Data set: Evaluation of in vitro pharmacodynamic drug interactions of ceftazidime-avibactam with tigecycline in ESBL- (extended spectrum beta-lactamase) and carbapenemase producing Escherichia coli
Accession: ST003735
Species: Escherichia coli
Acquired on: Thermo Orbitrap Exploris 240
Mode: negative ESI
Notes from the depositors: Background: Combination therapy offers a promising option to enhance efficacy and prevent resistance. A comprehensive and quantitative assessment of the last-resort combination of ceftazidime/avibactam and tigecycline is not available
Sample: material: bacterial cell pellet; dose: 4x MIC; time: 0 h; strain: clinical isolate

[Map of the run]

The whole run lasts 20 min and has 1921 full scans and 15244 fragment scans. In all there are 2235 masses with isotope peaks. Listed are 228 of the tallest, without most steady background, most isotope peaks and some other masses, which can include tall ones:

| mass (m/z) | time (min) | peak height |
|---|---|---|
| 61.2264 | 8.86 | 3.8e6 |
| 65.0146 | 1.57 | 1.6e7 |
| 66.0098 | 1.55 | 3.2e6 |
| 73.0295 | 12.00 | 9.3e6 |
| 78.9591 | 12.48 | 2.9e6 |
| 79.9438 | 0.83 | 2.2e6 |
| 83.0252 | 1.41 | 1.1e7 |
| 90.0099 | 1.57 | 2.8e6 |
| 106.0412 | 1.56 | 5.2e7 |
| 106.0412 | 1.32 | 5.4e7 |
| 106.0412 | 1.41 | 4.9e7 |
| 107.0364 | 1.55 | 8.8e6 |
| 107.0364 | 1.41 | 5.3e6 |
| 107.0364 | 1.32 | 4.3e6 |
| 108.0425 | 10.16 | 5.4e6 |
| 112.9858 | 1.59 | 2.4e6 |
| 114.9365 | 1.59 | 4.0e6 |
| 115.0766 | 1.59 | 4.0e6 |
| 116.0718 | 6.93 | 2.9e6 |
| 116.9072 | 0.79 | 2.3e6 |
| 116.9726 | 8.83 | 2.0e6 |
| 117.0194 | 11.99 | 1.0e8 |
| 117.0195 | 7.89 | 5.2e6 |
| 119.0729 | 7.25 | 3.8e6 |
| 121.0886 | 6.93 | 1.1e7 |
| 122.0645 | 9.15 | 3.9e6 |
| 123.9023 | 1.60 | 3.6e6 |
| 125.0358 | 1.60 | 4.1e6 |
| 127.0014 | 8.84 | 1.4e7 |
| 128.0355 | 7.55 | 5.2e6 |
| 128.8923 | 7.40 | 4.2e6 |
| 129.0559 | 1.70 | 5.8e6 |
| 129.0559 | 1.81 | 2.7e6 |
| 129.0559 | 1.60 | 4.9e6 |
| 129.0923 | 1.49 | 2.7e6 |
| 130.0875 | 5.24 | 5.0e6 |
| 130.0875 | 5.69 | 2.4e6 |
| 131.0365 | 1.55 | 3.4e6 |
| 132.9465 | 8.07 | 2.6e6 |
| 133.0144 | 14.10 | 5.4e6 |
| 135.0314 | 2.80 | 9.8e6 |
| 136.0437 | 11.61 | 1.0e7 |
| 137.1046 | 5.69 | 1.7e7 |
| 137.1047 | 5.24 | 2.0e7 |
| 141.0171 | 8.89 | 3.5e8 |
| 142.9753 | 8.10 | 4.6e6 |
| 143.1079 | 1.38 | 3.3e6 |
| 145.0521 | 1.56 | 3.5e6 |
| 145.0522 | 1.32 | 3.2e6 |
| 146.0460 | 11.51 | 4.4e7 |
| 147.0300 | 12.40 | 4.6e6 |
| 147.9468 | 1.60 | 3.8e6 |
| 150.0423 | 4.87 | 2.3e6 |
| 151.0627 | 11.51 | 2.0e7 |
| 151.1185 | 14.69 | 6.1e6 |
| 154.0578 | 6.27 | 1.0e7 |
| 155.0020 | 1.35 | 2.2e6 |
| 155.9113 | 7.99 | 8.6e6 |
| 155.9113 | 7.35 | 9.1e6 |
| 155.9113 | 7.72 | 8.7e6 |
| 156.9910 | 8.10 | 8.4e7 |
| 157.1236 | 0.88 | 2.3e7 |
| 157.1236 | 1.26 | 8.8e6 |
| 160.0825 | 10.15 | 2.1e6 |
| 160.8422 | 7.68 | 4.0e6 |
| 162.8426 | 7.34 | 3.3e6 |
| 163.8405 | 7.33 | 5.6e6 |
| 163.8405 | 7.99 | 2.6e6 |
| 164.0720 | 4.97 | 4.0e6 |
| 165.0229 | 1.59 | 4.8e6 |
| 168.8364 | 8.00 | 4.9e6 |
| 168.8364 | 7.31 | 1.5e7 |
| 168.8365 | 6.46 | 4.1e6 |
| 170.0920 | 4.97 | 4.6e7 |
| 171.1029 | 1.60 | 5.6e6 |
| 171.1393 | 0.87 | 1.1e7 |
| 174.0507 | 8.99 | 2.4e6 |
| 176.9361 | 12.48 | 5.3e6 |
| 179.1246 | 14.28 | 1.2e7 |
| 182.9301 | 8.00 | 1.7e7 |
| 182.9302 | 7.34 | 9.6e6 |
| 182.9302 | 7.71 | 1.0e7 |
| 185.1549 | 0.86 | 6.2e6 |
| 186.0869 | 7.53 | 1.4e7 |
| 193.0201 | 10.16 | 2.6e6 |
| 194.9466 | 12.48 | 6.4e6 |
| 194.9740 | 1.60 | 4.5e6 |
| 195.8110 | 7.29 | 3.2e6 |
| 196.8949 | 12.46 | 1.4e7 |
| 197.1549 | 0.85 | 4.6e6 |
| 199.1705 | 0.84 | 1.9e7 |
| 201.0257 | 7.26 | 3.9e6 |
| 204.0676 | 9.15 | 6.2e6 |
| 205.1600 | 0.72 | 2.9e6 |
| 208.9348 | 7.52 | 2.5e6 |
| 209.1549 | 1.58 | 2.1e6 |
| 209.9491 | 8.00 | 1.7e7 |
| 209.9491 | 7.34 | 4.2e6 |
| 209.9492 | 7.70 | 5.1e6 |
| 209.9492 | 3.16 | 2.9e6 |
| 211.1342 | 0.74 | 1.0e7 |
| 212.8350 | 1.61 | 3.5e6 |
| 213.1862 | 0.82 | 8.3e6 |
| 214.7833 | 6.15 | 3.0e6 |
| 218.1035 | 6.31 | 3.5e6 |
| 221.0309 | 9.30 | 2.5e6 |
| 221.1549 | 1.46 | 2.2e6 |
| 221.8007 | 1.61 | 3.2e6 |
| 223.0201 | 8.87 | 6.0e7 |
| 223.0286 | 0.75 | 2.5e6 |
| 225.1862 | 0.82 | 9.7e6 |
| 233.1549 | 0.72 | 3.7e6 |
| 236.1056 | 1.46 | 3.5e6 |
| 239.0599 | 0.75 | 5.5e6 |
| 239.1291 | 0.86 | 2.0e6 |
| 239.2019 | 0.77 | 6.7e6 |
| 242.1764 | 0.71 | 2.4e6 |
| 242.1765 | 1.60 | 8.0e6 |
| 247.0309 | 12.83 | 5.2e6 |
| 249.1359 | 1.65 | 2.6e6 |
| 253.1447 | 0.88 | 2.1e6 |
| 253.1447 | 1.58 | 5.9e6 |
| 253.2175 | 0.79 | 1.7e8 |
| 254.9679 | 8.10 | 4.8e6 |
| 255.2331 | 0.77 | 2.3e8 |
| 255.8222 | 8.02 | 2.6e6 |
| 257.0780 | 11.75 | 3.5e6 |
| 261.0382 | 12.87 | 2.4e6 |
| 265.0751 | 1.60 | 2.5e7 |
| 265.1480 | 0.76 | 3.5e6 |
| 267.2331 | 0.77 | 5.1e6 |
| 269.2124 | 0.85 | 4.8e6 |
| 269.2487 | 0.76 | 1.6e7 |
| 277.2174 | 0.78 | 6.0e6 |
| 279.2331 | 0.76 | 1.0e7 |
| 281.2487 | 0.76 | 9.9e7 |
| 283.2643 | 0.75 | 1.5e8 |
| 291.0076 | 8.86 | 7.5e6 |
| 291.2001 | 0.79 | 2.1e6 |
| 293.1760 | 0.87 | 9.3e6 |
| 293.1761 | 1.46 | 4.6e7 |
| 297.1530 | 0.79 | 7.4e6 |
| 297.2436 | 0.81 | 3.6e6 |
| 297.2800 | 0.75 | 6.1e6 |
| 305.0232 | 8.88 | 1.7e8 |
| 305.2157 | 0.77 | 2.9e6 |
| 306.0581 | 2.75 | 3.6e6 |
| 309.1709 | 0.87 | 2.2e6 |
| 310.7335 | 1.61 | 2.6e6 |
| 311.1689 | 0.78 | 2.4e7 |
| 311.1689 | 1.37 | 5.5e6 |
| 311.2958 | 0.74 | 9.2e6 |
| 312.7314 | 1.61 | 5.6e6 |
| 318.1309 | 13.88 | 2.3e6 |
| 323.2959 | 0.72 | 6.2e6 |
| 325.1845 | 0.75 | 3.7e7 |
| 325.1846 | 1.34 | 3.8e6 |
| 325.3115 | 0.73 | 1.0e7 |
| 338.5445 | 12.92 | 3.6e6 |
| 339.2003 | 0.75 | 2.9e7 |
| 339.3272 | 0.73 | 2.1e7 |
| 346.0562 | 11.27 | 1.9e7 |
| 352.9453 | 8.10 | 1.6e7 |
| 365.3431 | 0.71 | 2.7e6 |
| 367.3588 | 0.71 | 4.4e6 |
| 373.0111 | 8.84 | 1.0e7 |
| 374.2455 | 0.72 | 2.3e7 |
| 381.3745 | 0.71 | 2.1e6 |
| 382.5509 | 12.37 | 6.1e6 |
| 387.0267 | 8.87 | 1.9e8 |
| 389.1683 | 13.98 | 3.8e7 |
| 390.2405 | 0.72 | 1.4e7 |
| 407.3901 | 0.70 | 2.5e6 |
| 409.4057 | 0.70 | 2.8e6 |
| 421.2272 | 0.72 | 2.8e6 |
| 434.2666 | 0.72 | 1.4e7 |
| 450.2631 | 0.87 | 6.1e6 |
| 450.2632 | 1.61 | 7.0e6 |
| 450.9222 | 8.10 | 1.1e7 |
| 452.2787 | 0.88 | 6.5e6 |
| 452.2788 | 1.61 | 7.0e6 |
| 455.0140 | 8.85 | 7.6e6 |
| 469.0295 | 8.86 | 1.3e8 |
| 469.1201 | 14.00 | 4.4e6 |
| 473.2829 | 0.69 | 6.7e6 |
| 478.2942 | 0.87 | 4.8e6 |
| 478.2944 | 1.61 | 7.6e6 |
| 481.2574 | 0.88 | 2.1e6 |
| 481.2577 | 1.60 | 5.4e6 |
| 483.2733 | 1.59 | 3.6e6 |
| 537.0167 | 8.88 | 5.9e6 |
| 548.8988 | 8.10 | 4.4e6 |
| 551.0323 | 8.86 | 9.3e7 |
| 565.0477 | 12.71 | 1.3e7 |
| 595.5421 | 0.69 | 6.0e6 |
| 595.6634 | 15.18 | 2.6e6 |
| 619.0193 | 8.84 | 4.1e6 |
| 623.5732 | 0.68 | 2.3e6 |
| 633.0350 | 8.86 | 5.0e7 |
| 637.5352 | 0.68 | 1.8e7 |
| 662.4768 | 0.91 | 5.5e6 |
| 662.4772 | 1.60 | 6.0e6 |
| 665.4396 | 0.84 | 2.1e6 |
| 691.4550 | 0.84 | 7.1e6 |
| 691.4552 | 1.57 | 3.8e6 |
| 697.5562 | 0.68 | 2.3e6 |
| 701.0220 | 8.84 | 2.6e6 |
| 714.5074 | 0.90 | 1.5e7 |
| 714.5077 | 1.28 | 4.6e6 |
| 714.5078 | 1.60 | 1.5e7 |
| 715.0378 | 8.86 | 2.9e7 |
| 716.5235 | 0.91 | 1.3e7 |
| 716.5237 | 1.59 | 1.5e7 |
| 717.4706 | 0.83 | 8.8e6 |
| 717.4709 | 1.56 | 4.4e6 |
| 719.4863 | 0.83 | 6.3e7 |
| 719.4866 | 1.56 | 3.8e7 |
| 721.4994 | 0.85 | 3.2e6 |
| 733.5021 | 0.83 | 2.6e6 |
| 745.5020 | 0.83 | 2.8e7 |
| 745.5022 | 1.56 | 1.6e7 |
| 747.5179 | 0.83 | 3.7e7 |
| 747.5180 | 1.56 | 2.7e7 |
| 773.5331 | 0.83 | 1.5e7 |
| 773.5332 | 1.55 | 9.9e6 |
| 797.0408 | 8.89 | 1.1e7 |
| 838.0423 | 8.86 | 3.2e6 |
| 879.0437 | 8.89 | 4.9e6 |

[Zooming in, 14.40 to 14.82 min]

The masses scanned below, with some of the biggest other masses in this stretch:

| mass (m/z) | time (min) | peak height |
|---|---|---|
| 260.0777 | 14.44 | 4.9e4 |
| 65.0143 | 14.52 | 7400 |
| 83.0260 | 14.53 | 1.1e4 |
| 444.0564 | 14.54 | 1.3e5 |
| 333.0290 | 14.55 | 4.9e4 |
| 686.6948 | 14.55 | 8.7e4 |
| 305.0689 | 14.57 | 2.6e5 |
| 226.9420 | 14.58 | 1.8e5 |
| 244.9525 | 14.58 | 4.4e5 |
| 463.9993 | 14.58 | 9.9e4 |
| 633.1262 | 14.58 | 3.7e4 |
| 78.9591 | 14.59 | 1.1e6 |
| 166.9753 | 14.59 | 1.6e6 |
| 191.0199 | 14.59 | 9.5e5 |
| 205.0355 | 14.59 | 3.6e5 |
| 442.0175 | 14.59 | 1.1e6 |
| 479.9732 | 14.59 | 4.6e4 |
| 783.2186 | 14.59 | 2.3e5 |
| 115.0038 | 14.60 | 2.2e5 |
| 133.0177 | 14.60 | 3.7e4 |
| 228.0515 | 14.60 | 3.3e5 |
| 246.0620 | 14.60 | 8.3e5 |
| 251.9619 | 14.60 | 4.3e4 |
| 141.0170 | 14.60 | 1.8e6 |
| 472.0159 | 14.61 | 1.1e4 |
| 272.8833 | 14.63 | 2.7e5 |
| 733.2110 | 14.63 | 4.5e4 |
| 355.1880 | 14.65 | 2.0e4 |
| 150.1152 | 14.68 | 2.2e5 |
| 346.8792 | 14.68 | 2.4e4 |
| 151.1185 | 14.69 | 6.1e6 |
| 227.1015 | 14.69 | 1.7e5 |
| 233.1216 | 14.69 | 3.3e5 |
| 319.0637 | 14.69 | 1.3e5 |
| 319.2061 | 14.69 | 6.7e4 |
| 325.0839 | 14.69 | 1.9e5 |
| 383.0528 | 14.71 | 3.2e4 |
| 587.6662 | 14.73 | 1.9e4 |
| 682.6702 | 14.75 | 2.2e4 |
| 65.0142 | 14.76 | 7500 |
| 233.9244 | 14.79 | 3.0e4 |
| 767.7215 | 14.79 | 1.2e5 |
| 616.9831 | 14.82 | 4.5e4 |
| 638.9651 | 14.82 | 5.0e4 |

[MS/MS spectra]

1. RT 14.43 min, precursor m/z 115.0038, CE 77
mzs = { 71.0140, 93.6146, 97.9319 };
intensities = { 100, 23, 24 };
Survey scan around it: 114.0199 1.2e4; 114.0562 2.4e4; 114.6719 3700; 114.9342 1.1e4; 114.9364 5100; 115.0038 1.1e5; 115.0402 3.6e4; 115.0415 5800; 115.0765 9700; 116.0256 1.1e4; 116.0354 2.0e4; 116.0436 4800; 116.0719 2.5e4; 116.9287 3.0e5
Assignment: Ion C4H3O4-, likely [M-H]- of C4H4O4; structure open.
Candidates for C4H4O4 [M-H]-, with the chance of each:
0.40 Fumaric acid, O=C(O)C=CC(=O)O
0.60 something else
Assigned peaks:
71.0140 C3H3O2-

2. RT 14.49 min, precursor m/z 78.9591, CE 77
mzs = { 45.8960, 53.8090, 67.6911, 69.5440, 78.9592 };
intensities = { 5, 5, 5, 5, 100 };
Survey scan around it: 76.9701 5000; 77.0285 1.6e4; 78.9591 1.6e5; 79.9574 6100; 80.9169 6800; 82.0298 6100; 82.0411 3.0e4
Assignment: Composition O3P-; not identified further. Possibly formed in the source.

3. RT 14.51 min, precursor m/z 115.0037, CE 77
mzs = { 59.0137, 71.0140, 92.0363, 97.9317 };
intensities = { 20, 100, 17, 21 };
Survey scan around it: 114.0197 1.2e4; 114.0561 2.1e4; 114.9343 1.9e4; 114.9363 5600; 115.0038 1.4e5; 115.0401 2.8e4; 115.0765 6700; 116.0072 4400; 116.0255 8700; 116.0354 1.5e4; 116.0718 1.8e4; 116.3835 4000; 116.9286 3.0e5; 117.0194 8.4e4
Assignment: Ion C4H3O4-, likely [M-H]- of C4H4O4; structure open.
Candidates for C4H4O4 [M-H]-, with the chance of each:
0.40 Fumaric acid, O=C(O)C=CC(=O)O
0.60 something else
Assigned peaks:
71.0140 C3H3O2-
59.0137 C2H3O2-

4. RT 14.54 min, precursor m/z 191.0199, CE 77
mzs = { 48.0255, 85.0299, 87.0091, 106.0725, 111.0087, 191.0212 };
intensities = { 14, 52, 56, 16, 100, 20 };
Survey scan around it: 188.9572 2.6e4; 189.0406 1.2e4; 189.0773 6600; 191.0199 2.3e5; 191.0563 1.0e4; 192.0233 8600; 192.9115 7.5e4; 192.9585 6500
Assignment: Likely Citric acid, O=C(O)CC(O)(CC(=O)O)C(=O)O or a close isomer (C6H8O7, [M-H]-).
Candidates for C6H8O7 [M-H]-, with the chance of each:
0.48 Citric acid, O=C(O)CC(O)(CC(=O)O)C(=O)O
0.12 2-(dioxiran-3-ylmethyl)-2-hydroxybutanedioic acid, O=C(O)CC(O)(CC1OO1)C(=O)O
0.04 2-(1-hydroperoxyethenyl)-2-hydroxybutanedioic acid, C=C(OO)C(O)(CC(=O)O)C(=O)O
0.36 something else
Assigned peaks:
191.0212 C6H7O7- (precursor)
111.0087 C5H3O3-
87.0091 C3H3O3-
85.0299 C4H5O2-

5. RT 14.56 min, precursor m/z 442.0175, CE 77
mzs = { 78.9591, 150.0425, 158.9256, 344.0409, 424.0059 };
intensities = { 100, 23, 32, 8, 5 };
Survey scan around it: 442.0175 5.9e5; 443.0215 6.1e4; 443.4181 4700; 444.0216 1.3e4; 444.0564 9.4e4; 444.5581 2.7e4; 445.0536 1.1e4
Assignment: Putatively Guanosine diphosphate (C10H15N5O11P2, [M-H]-): Nc1nc(=O)c2ncn(C3OC(COP(=O)(O)OP(=O)(O)O)C(O)C3O)c2[nH]1.
Assigned peaks:
424.0059 C10H12N5O10P2-
344.0409 C10H11N5O7P- (*P(=O)(O)OCC1OC(n2cnc3c(=O)nc(N)[nH]c32)C(O)C1O)
150.0425 C5H4N5O- (*n1cnc2c(=O)nc(N)[nH]c21)
78.9591 O3P- metaphosphate

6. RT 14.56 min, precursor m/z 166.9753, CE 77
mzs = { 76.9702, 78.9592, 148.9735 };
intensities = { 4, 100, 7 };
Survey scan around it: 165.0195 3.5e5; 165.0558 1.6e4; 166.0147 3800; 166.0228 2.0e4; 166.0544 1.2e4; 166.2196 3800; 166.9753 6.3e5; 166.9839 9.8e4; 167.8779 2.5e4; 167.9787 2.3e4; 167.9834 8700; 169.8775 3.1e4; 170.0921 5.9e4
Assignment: Ion C3H4O6P-, likely [M-H]- of C3H5O6P; structure open.
Candidates for C3H5O6P [M-H]-, with the chance of each:
0.21 Phosphoenolpyruvate, C=C(OP(=O)(O)O)C(=O)O
0.05 phosphono prop-2-eneperoxoate, C=CC(=O)OOP(=O)(O)O
0.05 phosphono 2-oxopropanoate, CC(=O)C(=O)OP(=O)(O)O
0.69 something else
Assigned peaks:
78.9592 O3P-

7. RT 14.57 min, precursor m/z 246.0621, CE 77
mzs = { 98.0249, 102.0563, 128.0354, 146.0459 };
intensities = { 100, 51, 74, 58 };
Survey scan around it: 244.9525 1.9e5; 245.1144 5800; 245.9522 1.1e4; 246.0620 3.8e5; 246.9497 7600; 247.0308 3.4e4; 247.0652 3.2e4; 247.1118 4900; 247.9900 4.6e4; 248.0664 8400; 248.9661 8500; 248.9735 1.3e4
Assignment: [M-H]- of C9H13NO7, probably N(2)-Succinylglutamate, O=C(O)CCC(=O)NC(CCC(=O)O)C(=O)O.
Candidates for C9H13NO7 [M-H]-, with the chance of each:
0.71 N(2)-Succinylglutamate, O=C(O)CCC(=O)NC(CCC(=O)O)C(=O)O
0.29 something else
Assigned peaks:
146.0459 C5H8NO4- (*NC(CCC(=O)O)C(=O)O)
128.0354 C5H6NO3-
102.0563 C4H8NO2-
98.0249 C4H4NO2-

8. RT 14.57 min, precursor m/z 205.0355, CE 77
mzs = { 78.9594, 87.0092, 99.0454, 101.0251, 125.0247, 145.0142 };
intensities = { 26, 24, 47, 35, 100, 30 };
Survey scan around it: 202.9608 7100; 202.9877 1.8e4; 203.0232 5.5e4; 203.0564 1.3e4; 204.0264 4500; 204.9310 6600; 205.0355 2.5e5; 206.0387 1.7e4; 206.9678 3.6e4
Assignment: Composition C7H9O7-; not identified further. Likely class: Carboxylic acids and derivatives.
Assigned peaks:
145.0142 C5H5O5-
125.0247 C6H5O3-
101.0251 C4H5O3-
99.0454 C5H7O2-
87.0092 C3H3O3-

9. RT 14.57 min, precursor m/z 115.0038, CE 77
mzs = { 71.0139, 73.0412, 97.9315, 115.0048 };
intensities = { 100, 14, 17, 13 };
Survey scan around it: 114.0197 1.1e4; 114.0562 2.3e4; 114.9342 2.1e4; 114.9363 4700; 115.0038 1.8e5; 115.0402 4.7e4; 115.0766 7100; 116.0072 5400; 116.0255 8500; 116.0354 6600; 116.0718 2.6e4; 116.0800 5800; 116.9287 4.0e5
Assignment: Ion C4H3O4-, likely [M-H]- of C4H4O4; structure open.
Candidates for C4H4O4 [M-H]-, with the chance of each:
0.41 Fumaric acid, O=C(O)C=CC(=O)O
0.05 3-hydroxy-4-oxobut-2-enoic acid, O=CC(O)=CC(=O)O
0.05 2-methyl-3-oxooxirane-2-carboxylic acid, CC1(C(=O)O)OC1=O
0.49 something else
Assigned peaks:
115.0048 C4H3O4- (precursor)
71.0139 C3H3O2-

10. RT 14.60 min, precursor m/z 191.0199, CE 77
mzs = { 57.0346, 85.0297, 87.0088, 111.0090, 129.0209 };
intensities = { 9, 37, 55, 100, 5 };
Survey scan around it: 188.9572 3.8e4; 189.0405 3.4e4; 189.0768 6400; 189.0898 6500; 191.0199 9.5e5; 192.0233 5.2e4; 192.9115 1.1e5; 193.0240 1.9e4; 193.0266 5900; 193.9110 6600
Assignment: Citric acid, C6H8O7, [M-H]-, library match (level 2). SMILES O=C(O)CC(O)(CC(=O)O)C(=O)O.
Assigned peaks:
111.0090 C5H3O3-
87.0088 C3H3O3-
85.0297 C4H5O2-
57.0346 C3H5O-

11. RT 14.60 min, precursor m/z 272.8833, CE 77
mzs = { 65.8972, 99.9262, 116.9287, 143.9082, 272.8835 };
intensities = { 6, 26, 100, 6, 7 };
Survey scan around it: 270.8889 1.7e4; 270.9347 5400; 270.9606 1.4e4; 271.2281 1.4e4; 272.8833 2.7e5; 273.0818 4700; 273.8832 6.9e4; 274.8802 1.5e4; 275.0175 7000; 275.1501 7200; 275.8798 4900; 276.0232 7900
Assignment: Likely inorganic or metal-containing ion.

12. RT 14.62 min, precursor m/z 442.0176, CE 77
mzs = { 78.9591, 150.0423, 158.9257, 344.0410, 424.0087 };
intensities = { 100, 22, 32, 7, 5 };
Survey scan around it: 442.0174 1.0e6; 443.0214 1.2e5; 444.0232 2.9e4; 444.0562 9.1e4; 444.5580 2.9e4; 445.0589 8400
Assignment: Neutral formula C10H15N5O11P2 ([M-H]-); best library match Guanosine diphosphate, SMILES Nc1nc(=O)c2ncn(C3OC(COP(=O)(O)OP(=O)(O)O)C(O)C3O)c2[nH]1.
Assigned peaks:
344.0410 C10H11N5O7P- (*P(=O)(O)OCC1OC(n2cnc3c(=O)nc(N)[nH]c32)C(O)C1O)
150.0423 C5H4N5O- (*n1cnc2c(=O)nc(N)[nH]c21)
78.9591 O3P- metaphosphate

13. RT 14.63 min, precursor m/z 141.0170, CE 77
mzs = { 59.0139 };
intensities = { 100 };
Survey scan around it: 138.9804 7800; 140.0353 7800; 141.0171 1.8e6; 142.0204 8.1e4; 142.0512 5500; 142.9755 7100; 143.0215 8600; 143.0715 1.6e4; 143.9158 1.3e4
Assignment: Best ion formula, uncertain: C4H6NaO4-. This ion alone may not settle the call.
Assigned peaks:
59.0139 C2H3O2-

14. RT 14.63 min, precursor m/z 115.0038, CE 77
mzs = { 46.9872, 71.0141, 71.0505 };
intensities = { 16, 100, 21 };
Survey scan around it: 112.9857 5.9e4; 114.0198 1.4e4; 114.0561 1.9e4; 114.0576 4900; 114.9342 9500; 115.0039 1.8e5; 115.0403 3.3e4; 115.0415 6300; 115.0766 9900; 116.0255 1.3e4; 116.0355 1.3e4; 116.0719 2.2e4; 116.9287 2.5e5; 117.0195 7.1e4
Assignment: Ion C4H3O4-, likely [M-H]- of C4H4O4; structure open.
Candidates for C4H4O4 [M-H]-, with the chance of each:
0.41 Fumaric acid, O=C(O)C=CC(=O)O
0.11 2-oxooxetane-3-carboxylic acid, O=C(O)C1COC1=O
0.06 3-hydroxy-4-oxobut-2-enoic acid, O=CC(O)=CC(=O)O
0.42 something else
Assigned peaks:
71.0141 C3H3O2-

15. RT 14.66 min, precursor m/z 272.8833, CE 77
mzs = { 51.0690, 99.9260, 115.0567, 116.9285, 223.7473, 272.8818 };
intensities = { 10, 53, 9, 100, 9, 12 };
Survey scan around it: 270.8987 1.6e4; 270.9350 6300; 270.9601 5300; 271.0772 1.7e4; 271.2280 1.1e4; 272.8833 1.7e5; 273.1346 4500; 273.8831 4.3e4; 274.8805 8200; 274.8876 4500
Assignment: Likely inorganic or metal-containing ion.

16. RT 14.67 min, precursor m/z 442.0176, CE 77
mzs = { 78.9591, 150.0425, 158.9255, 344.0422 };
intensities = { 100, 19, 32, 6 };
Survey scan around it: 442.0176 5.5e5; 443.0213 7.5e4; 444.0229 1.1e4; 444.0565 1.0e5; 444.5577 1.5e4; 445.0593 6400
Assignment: [M-H]- of C10H15N5O11P2, probably Guanosine diphosphate, Nc1nc(=O)c2ncn(C3OC(COP(=O)(O)OP(=O)(O)O)C(O)C3O)c2[nH]1. Likely class: Purine nucleotides.
Candidates for C10H15N5O11P2 [M-H]-, with the chance of each:
0.83 Guanosine diphosphate, Nc1nc(=O)c2ncn(C3OC(COP(=O)(O)OP(=O)(O)O)C(O)C3O)c2[nH]1
0.17 something else
Assigned peaks:
150.0425 C5H4N5O- (*n1cnc2c(=O)nc(N)[nH]c21)
78.9591 O3P- metaphosphate

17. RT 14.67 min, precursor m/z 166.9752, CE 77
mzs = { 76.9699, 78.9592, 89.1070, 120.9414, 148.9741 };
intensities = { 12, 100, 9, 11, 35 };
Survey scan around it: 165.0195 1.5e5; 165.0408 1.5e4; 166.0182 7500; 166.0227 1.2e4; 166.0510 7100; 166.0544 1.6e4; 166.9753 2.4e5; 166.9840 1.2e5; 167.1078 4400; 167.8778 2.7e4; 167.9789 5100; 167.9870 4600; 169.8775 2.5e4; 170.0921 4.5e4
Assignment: Ion C3H4O6P-, likely [M-H]- of C3H5O6P; structure open.
Candidates for C3H5O6P [M-H]-, with the chance of each:
0.21 Phosphoenolpyruvate, C=C(OP(=O)(O)O)C(=O)O
0.05 phosphono prop-2-eneperoxoate, C=CC(=O)OOP(=O)(O)O
0.05 phosphono 2-oxopropanoate, CC(=O)C(=O)OP(=O)(O)O
0.69 something else
Assigned peaks:
78.9592 O3P-

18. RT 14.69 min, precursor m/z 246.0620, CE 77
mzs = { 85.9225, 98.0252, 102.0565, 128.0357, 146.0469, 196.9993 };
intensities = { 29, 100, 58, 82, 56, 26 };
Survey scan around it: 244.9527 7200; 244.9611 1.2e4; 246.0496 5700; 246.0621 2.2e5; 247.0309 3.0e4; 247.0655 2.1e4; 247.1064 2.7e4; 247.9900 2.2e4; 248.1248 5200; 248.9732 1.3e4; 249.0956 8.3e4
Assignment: [M-H]- of C9H13NO7, probably N(2)-Succinylglutamate, O=C(O)CCC(=O)NC(CCC(=O)O)C(=O)O. Likely class: Carboxylic acids and derivatives.
Candidates for C9H13NO7 [M-H]-, with the chance of each:
0.70 N(2)-Succinylglutamate, O=C(O)CCC(=O)NC(CCC(=O)O)C(=O)O
0.30 something else
Assigned peaks:
146.0469 C5H8NO4- (*NC(CCC(=O)O)C(=O)O)
128.0357 C5H6NO3-
102.0565 C4H8NO2-
98.0252 C4H4NO2-

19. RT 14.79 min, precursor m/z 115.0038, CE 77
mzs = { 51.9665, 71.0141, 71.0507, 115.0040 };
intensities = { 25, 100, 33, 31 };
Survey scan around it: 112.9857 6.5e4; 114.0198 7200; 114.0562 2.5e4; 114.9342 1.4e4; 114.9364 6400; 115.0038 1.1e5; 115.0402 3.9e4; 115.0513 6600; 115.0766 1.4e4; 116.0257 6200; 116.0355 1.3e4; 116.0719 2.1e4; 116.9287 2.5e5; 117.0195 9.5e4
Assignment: Ion C4H3O4-, likely [M-H]- of C4H4O4; structure open.
Candidates for C4H4O4 [M-H]-, with the chance of each:
0.41 Fumaric acid, O=C(O)C=CC(=O)O
0.09 2-oxooxetane-3-carboxylic acid, O=C(O)C1COC1=O
0.06 3,5-Dihydroxyfuran-2(5H)-one, O=C1OC(O)C=C1O
0.44 something else
Assigned peaks:
115.0040 C4H3O4- (precursor)
71.0141 C3H3O2-

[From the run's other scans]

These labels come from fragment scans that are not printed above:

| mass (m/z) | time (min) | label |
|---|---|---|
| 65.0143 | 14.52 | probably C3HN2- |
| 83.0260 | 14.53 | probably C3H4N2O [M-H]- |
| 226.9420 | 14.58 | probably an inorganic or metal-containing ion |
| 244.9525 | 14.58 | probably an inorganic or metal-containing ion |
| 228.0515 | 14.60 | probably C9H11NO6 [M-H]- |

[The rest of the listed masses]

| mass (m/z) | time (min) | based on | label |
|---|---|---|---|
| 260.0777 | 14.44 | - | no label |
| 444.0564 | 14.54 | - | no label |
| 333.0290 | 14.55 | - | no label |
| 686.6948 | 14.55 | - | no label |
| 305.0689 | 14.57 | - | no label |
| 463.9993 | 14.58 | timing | probably [M+Na-2H]- of the molecule that gives 442.0175 (putatively Guanosine diphosphate) |
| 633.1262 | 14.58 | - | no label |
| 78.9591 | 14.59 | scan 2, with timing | O3P-, probably an in-source fragment of the molecule that gives 442.0175 (putatively Guanosine diphosphate) |
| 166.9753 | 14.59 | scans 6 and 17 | probably C3H5O6P [M-H]- |
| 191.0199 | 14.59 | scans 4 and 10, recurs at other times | likely Citric acid or an isomer, C6H8O7 [M-H]- (perhaps background, or a peak's tail) |
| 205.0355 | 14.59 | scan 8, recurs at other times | C7H9O7- (perhaps background, or a peak's tail) |
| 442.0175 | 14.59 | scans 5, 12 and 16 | putatively Guanosine diphosphate, C10H15N5O11P2 [M-H]- |
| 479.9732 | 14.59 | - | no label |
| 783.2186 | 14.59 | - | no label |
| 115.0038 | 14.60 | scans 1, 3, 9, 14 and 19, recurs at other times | probably C4H4O4 [M-H]- (perhaps background, or a peak's tail) |
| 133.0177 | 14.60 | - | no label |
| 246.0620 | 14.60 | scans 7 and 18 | likely N(2)-Succinylglutamate, C9H13NO7 [M-H]- |
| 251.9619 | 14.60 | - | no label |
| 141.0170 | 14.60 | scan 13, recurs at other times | tentatively C4H6NaO4- (perhaps background, or a peak's tail) |
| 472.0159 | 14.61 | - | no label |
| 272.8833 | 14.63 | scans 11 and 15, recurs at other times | probably an inorganic or metal-containing ion (perhaps background, or a peak's tail) |
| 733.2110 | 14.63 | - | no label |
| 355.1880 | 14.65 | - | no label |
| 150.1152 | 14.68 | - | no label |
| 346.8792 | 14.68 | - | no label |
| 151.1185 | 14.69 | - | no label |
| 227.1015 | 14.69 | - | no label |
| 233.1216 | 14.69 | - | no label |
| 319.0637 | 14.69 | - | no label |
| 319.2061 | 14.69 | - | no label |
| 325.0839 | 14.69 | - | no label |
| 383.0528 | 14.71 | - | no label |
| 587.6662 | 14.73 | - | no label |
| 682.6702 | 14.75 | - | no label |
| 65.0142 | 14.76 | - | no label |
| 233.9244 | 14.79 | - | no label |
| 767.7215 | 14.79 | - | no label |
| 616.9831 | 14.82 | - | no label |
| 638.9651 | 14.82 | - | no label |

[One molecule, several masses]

- At 14.59 min, 3 masses probably come from one molecule, putatively Guanosine diphosphate (C10H15N5O11P2): 442.0175 [M-H]-, 463.9993 [M+Na-2H]- and 78.9591 fragment.